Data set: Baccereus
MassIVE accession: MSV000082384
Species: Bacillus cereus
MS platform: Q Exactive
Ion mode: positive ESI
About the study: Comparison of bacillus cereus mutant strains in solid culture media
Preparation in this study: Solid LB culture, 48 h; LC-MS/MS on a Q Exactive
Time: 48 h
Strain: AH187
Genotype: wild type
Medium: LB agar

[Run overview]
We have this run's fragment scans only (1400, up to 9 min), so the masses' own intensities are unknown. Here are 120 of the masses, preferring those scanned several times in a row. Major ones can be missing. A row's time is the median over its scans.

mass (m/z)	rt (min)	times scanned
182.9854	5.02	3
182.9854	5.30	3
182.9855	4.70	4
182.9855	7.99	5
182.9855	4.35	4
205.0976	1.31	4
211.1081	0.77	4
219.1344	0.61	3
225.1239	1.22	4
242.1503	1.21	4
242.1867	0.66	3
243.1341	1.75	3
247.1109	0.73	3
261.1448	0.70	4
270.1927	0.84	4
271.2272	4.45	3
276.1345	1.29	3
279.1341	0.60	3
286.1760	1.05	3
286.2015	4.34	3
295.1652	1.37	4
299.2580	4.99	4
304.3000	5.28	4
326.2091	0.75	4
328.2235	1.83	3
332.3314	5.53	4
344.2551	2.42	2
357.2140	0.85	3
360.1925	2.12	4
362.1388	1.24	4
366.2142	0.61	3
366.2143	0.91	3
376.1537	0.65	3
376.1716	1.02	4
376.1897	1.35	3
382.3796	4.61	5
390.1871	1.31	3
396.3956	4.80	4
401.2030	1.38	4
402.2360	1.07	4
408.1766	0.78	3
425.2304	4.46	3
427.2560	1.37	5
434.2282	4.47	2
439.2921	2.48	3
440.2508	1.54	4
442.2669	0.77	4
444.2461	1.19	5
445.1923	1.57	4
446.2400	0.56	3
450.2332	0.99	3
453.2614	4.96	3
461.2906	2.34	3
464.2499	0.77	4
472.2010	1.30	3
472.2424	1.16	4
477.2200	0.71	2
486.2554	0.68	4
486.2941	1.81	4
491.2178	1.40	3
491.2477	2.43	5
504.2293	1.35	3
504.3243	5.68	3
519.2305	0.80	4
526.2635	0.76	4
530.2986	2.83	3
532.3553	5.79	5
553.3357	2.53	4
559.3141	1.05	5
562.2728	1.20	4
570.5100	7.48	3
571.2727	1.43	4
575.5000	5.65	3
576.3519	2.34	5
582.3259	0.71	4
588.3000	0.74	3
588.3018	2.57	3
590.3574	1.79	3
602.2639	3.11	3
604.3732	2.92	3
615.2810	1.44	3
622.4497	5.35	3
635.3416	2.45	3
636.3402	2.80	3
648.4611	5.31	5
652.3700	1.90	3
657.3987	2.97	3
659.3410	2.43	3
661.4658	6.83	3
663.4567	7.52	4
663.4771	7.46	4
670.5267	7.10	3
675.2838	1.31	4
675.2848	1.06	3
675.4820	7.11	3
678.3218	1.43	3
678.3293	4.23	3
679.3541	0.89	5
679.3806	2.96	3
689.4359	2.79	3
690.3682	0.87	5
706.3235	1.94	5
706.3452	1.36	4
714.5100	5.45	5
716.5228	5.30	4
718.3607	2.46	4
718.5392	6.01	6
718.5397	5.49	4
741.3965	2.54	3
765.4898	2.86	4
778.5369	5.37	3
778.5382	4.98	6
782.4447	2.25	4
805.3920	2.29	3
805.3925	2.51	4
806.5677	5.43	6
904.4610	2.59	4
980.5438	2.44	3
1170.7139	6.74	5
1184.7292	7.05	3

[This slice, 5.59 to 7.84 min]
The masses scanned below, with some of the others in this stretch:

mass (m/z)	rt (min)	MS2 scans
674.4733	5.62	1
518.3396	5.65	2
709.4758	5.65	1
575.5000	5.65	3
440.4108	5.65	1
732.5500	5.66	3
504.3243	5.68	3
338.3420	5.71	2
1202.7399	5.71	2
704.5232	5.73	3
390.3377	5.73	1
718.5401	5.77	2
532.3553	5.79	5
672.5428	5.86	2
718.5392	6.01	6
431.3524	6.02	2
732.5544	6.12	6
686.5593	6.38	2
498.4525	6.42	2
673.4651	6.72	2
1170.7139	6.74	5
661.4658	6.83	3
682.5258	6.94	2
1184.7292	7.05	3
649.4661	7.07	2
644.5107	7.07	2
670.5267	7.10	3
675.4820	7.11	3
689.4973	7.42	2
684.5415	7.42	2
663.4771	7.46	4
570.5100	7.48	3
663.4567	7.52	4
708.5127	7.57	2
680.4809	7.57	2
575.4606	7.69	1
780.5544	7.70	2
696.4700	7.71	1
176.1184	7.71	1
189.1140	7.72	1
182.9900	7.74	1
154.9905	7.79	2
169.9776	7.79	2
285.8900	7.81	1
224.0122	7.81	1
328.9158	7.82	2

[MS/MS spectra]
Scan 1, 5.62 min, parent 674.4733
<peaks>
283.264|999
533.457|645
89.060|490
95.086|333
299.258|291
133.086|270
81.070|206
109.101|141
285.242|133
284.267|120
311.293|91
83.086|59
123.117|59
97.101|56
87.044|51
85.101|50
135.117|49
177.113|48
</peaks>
Lipid: PE 31:2 (C36H68NO8P, [M+H]+).
Peaks: 533.457 = C34H61O4+; 299.258 = C18H35O3+; 285.242 = C17H33O3+; 283.264 = C18H35O2+; 135.117 = C10H15+; 123.117 = C9H15+; 109.101 = C8H13+; 97.101 = C7H13+; 95.086 = C7H11+; 87.044 = C4H7O2+; 85.101 = C6H13+; 83.086 = C6H11+; 81.070 = C6H9+

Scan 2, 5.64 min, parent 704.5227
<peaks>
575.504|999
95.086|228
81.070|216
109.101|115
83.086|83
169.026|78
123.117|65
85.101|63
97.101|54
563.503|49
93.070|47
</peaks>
Composition C38H75NO8P+; not identified further. Likely class: Glycerophospholipids.
Peaks: 575.504 = C37H67O4+; 563.503 = C36H67O4+; 169.026 = C4H10O5P+; 123.117 = C9H15+; 109.101 = C8H13+; 97.101 = C7H13+; 95.086 = C7H11+; 93.070 = C7H9+; 85.101 = C6H13+; 83.086 = C6H11+; 81.070 = C6H9+

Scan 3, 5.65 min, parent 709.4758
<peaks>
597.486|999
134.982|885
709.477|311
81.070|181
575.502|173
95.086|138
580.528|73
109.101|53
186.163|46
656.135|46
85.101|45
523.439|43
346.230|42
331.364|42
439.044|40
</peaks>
C38H71NaO8P+; most likely C38H71O8P as [M+Na]+. No structure assigned. Likely class: Glycerophospholipids.
Peaks: 709.477 = C38H71NaO8P+ precursor; 134.982 = CH5NaO4P+; 109.101 = C8H13+; 95.086 = C7H11+; 85.101 = C6H13+; 81.070 = C6H9+

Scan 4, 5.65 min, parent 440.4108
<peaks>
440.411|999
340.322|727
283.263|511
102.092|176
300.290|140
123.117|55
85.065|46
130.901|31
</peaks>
C27H54NO3+; most likely C27H53NO3 as [M+H]+. No structure assigned. Likely class: Fatty Acyls.
Candidates for C27H53NO3 [M+H]+, with the chance of each: 20% CCCCCCCCCCCCCCCC(=O)OCCN1C(C)(C)CC(O)CC1(C)C (in silico); 80% other
Peaks: 440.411 = C27H54NO3+ precursor; 340.322 = C21H42NO2+; 300.290 = C18H38NO2+; 283.263 = C18H35O2+; 123.117 = C9H15+; 102.092 = C5H12NO+; 85.065 = C5H9O+

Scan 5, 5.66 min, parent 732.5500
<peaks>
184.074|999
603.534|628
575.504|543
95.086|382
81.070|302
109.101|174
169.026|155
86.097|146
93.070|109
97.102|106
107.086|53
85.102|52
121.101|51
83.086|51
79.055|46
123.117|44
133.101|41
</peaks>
Low-mass fragments fit 121.101 C9H13+, 109.101 C8H13+, 107.086 C8H11+, 97.102 C7H13+, 95.086 C7H11+, 93.070 C7H9+, 86.097 C5H12N+, 85.102 C6H13+, 83.086 C6H11+, 81.070 C6H9+.

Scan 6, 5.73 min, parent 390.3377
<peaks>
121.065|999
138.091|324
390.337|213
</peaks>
C25H44NO2+; most likely C25H43NO2 as [M+H]+. No structure assigned. Likely class: Phenols.
Peaks: 390.337 = C25H44NO2+ precursor; 138.091 = C8H12NO+; 121.065 = C8H9O+

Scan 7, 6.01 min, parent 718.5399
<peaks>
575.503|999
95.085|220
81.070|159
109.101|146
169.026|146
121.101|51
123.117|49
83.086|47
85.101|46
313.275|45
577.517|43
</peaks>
[M+NH4]+ of C39H73O8P; a weak lead is 1-palmitoyl-2-linoleoyl-glycero-3-phosphoethanol, CCCCCC=CCC=CCCCCCCCC(=O)OC(COC(=O)CCCCCCCCCCCCCCC)COP(=O)(O)OCC or something close to it. Likely class: Glycerophospholipids.
Peaks: 575.503 = C37H67O4+; 313.275 = C19H37O3+; 169.026 = C4H10O5P+; 123.117 = C9H15+; 121.101 = C9H13+; 109.101 = C8H13+; 95.085 = C7H11+; 85.101 = C6H13+; 83.086 = C6H11+; 81.070 = C6H9+

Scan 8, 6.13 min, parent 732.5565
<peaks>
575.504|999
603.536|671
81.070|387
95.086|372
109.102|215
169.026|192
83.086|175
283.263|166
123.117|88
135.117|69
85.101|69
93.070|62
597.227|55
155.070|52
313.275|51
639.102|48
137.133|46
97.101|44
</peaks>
C40H79NO8P+; most likely C40H75O8P as [M+NH4]+. No structure assigned. Likely class: Glycerophospholipids.
Peaks: 603.536 = C39H71O4+; 575.504 = C37H67O4+; 313.275 = C19H37O3+; 283.263 = C18H35O2+; 169.026 = C4H10O5P+; 155.070 = C8H11O3+; 137.133 = C10H17+; 135.117 = C10H15+; 123.117 = C9H15+; 109.102 = C8H13+; 97.101 = C7H13+; 95.086 = C7H11+; 93.070 = C7H9+; 85.101 = C6H13+; 83.086 = C6H11+; 81.070 = C6H9+

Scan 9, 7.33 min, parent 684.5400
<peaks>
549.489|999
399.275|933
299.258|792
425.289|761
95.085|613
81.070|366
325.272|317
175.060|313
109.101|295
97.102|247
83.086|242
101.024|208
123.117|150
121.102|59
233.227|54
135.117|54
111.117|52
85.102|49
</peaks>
Tentative composition C39H74NO8+.
Peaks: 549.489 = C35H65O4+; 425.289 = C24H41O6+; 399.275 = C22H39O6+; 299.258 = C18H35O3+; 233.227 = C17H29+; 175.060 = C7H11O5+; 135.117 = C10H15+; 123.117 = C9H15+; 121.102 = C9H13+; 111.117 = C8H15+; 109.101 = C8H13+; 101.024 = C4H5O3+; 97.102 = C7H13+; 95.085 = C7H11+; 85.102 = C6H13+; 83.086 = C6H11+; 81.070 = C6H9+

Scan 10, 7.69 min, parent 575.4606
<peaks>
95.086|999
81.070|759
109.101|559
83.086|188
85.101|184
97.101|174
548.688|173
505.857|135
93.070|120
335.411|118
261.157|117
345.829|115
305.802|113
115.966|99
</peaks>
Low-mass fragments fit 109.101 C8H13+, 97.101 C7H13+, 95.086 C7H11+, 93.070 C7H9+, 85.101 C6H13+, 83.086 C6H11+, 81.070 C6H9+. Candidate ion formulas, none certain: C43H59+, score 0.13.

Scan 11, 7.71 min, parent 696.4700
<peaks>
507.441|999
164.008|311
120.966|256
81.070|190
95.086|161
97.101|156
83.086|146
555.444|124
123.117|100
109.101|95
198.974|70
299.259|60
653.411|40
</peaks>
Low-mass fragments fit 123.117 C9H15+, 109.101 C8H13+, 97.101 C7H13+, 95.086 C7H11+, 83.086 C6H11+, 81.070 C6H9+.

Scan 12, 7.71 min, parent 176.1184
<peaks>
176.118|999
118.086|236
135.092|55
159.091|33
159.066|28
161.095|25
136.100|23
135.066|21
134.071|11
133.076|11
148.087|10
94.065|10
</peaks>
Composition C10H14N3+; not identified further.

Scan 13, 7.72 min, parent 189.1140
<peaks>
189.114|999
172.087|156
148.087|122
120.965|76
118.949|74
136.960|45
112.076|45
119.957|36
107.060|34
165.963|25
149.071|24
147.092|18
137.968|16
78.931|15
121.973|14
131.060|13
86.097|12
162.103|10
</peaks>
Tentative composition C10H13N4+. This scan alone may not settle the call.

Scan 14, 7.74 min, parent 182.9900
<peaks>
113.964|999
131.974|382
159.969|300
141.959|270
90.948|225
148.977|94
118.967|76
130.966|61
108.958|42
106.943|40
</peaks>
Reads as inorganic or metal-containing ion.

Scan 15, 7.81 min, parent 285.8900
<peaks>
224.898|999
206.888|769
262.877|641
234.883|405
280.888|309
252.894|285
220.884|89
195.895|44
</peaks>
Reads as inorganic or metal-containing ion.

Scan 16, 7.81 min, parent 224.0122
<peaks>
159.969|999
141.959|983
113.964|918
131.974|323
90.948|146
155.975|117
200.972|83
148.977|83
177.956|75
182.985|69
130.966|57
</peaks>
Reads as inorganic or metal-containing ion.

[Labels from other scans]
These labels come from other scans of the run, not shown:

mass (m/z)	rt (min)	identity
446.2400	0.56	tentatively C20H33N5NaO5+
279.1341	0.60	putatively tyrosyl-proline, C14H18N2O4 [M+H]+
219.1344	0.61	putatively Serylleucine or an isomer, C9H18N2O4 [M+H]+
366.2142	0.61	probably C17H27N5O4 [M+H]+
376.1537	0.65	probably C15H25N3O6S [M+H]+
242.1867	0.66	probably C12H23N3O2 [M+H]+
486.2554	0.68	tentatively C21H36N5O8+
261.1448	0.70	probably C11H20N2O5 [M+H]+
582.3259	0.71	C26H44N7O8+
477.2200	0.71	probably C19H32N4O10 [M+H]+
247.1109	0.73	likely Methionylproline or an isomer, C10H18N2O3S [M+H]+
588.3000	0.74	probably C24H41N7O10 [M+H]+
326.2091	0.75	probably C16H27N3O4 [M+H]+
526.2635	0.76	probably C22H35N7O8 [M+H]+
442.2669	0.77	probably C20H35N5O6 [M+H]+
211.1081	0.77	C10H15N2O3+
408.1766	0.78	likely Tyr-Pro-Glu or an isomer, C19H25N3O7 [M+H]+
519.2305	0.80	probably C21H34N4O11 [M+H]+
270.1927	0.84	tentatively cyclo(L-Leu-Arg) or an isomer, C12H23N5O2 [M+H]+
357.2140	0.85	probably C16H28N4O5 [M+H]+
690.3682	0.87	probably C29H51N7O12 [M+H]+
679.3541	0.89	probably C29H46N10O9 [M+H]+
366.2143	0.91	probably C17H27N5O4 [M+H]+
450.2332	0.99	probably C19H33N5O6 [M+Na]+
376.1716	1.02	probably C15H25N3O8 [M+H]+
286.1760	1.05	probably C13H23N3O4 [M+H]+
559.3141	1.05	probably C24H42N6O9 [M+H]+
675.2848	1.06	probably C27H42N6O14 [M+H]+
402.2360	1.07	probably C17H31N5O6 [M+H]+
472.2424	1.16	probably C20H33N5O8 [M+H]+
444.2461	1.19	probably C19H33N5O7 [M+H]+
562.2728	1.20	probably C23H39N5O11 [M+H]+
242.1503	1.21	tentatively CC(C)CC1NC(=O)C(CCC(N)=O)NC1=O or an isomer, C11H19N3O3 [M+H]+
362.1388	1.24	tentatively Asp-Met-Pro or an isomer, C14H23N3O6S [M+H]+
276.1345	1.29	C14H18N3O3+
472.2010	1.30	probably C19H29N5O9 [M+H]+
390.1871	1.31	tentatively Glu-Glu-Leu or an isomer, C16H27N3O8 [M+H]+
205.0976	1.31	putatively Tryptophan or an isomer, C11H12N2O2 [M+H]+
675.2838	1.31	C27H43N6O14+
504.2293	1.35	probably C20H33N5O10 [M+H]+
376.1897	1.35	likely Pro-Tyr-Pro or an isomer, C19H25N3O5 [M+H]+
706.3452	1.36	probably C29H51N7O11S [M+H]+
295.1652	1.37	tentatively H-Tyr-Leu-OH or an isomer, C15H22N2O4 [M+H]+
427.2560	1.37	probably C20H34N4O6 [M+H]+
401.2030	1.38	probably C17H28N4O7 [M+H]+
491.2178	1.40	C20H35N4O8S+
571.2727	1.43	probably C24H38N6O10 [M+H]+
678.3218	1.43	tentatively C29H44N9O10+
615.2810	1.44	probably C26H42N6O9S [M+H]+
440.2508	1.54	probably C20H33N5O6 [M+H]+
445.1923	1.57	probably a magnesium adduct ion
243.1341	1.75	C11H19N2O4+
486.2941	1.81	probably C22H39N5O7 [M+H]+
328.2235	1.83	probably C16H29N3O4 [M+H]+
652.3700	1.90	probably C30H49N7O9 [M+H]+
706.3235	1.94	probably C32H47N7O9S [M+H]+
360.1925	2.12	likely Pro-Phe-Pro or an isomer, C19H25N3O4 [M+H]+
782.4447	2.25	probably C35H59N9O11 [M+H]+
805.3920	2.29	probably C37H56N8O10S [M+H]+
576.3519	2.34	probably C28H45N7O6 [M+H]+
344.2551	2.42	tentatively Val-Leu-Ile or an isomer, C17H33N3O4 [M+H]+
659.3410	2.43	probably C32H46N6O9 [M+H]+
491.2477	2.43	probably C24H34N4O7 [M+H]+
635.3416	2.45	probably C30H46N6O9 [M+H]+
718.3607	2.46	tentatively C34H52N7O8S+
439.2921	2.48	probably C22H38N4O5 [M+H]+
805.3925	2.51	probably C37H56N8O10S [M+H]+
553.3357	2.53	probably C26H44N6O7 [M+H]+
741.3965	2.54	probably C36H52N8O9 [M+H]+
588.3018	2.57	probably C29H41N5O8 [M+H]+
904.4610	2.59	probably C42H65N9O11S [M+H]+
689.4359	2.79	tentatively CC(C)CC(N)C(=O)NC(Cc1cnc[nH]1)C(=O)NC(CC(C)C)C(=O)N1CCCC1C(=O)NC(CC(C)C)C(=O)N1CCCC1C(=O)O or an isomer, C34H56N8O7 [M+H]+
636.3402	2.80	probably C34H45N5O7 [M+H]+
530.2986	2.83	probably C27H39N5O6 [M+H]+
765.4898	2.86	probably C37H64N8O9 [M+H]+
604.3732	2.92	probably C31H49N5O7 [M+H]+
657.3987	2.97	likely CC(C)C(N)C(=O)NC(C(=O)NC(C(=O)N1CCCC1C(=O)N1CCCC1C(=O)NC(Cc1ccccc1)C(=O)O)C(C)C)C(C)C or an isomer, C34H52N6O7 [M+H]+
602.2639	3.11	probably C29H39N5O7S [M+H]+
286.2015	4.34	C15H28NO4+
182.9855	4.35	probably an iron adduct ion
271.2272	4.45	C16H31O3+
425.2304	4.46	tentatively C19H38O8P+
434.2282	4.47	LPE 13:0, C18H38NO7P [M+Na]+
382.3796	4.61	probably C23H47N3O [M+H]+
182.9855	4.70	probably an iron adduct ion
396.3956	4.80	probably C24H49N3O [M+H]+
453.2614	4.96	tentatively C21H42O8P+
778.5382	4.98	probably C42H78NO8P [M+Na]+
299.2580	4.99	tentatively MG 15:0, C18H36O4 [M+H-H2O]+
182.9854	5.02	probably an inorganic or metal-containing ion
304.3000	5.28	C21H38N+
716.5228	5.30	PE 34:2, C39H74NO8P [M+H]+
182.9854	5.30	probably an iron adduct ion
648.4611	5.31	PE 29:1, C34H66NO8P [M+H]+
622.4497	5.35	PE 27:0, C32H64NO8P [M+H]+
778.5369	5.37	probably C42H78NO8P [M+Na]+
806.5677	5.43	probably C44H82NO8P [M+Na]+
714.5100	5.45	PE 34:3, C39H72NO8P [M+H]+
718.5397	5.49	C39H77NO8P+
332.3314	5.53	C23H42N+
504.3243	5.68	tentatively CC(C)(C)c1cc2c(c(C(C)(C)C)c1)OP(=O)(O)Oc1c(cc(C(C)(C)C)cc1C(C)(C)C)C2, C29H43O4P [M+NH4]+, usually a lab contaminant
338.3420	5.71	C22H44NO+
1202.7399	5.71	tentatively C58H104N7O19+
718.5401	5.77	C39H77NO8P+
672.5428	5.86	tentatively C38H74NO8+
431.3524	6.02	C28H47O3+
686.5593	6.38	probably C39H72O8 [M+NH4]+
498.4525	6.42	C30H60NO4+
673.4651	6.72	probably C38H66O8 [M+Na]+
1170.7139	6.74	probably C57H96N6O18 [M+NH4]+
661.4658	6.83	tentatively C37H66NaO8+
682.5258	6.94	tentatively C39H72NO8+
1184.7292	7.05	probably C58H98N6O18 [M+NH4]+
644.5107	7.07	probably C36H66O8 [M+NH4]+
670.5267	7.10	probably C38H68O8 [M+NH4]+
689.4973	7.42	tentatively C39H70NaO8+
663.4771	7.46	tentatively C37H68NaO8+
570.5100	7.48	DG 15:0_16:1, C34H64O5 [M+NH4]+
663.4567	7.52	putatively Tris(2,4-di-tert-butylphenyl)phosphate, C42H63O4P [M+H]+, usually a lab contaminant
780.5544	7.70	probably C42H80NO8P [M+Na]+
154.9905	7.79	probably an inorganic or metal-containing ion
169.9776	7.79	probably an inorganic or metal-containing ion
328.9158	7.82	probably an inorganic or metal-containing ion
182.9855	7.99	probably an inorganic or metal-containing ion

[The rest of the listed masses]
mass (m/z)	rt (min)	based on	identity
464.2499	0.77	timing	probably [M+Na]+ of the molecule that gives 442.2669 (C20H35N5O6)
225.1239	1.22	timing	probably [M+H-NH3]+ of the molecule that gives 242.1503 (tentatively CC(C)CC1NC(=O)C(CCC(N)=O)NC1=O or an isomer)
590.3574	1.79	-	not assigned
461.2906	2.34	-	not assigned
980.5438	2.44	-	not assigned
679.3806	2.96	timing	probably [M+Na]+ of the molecule that gives 657.3987 (C34H52N6O7)
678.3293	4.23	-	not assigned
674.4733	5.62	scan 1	PE 31:2, C36H68NO8P [M+H]+
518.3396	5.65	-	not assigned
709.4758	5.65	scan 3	probably C38H71O8P [M+Na]+
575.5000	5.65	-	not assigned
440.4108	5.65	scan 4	probably C27H53NO3 [M+H]+
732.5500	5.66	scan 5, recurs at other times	not assigned (perhaps background, or a peak's tail)
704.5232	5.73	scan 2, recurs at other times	C38H75NO8P+ (perhaps background, or a peak's tail)
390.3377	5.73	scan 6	probably C25H43NO2 [M+H]+
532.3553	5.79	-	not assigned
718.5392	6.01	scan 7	tentatively 1-palmitoyl-2-linoleoyl-glycero-3-phosphoethanol or an isomer, C39H73O8P [M+NH4]+
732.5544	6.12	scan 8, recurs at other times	probably C40H75O8P [M+NH4]+ (perhaps background, or a peak's tail)
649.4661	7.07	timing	probably [M+Na]+ of the molecule that gives 644.5107 (C36H66O8)
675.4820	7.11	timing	probably [M+Na]+ of the molecule that gives 670.5267 (C38H68O8)
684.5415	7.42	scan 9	tentatively C39H74NO8+
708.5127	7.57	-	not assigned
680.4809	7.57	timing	probably [M+NH4]+ of the molecule that gives 663.4567 (putatively Tris(2,4-di-tert-butylphenyl)phosphate), usually a lab contaminant
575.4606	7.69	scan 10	not assigned
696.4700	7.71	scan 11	not assigned
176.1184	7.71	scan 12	probably C10H14N3+
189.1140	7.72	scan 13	tentatively C10H13N4+
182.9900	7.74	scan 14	probably an inorganic or metal-containing ion
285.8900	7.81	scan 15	probably an inorganic or metal-containing ion
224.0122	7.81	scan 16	probably an inorganic or metal-containing ion

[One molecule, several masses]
- At 0.77 min, 2 masses probably come from one molecule, C20H35N5O6: 442.2669 [M+H]+ and 464.2499 [M+Na]+.
- At 1.21 min, 2 masses probably come from one molecule, tentatively CC(C)CC1NC(=O)C(CCC(N)=O)NC1=O or an isomer (C11H19N3O3): 242.1503 [M+H]+ and 225.1239 [M+H-NH3]+.
- At 2.97 min, 2 masses probably come from one molecule, likely CC(C)C(N)C(=O)NC(C(=O)NC(C(=O)N1CCCC1C(=O)N1CCCC1C(=O)NC(Cc1ccccc1)C(=O)O)C(C)C)C(C)C or an isomer (C34H52N6O7): 657.3987 [M+H]+ and 679.3806 [M+Na]+.
- At 7.07 min, 2 masses probably come from one molecule, C36H66O8: 644.5107 [M+NH4]+ and 649.4661 [M+Na]+.
- At 7.10 min, 2 masses probably come from one molecule, C38H68O8: 670.5267 [M+NH4]+ and 675.4820 [M+Na]+.
- At 7.52 min, 2 masses probably come from one molecule, putatively Tris(2,4-di-tert-butylphenyl)phosphate (C42H63O4P), usually a lab contaminant: 663.4567 [M+H]+ and 680.4809 [M+NH4]+.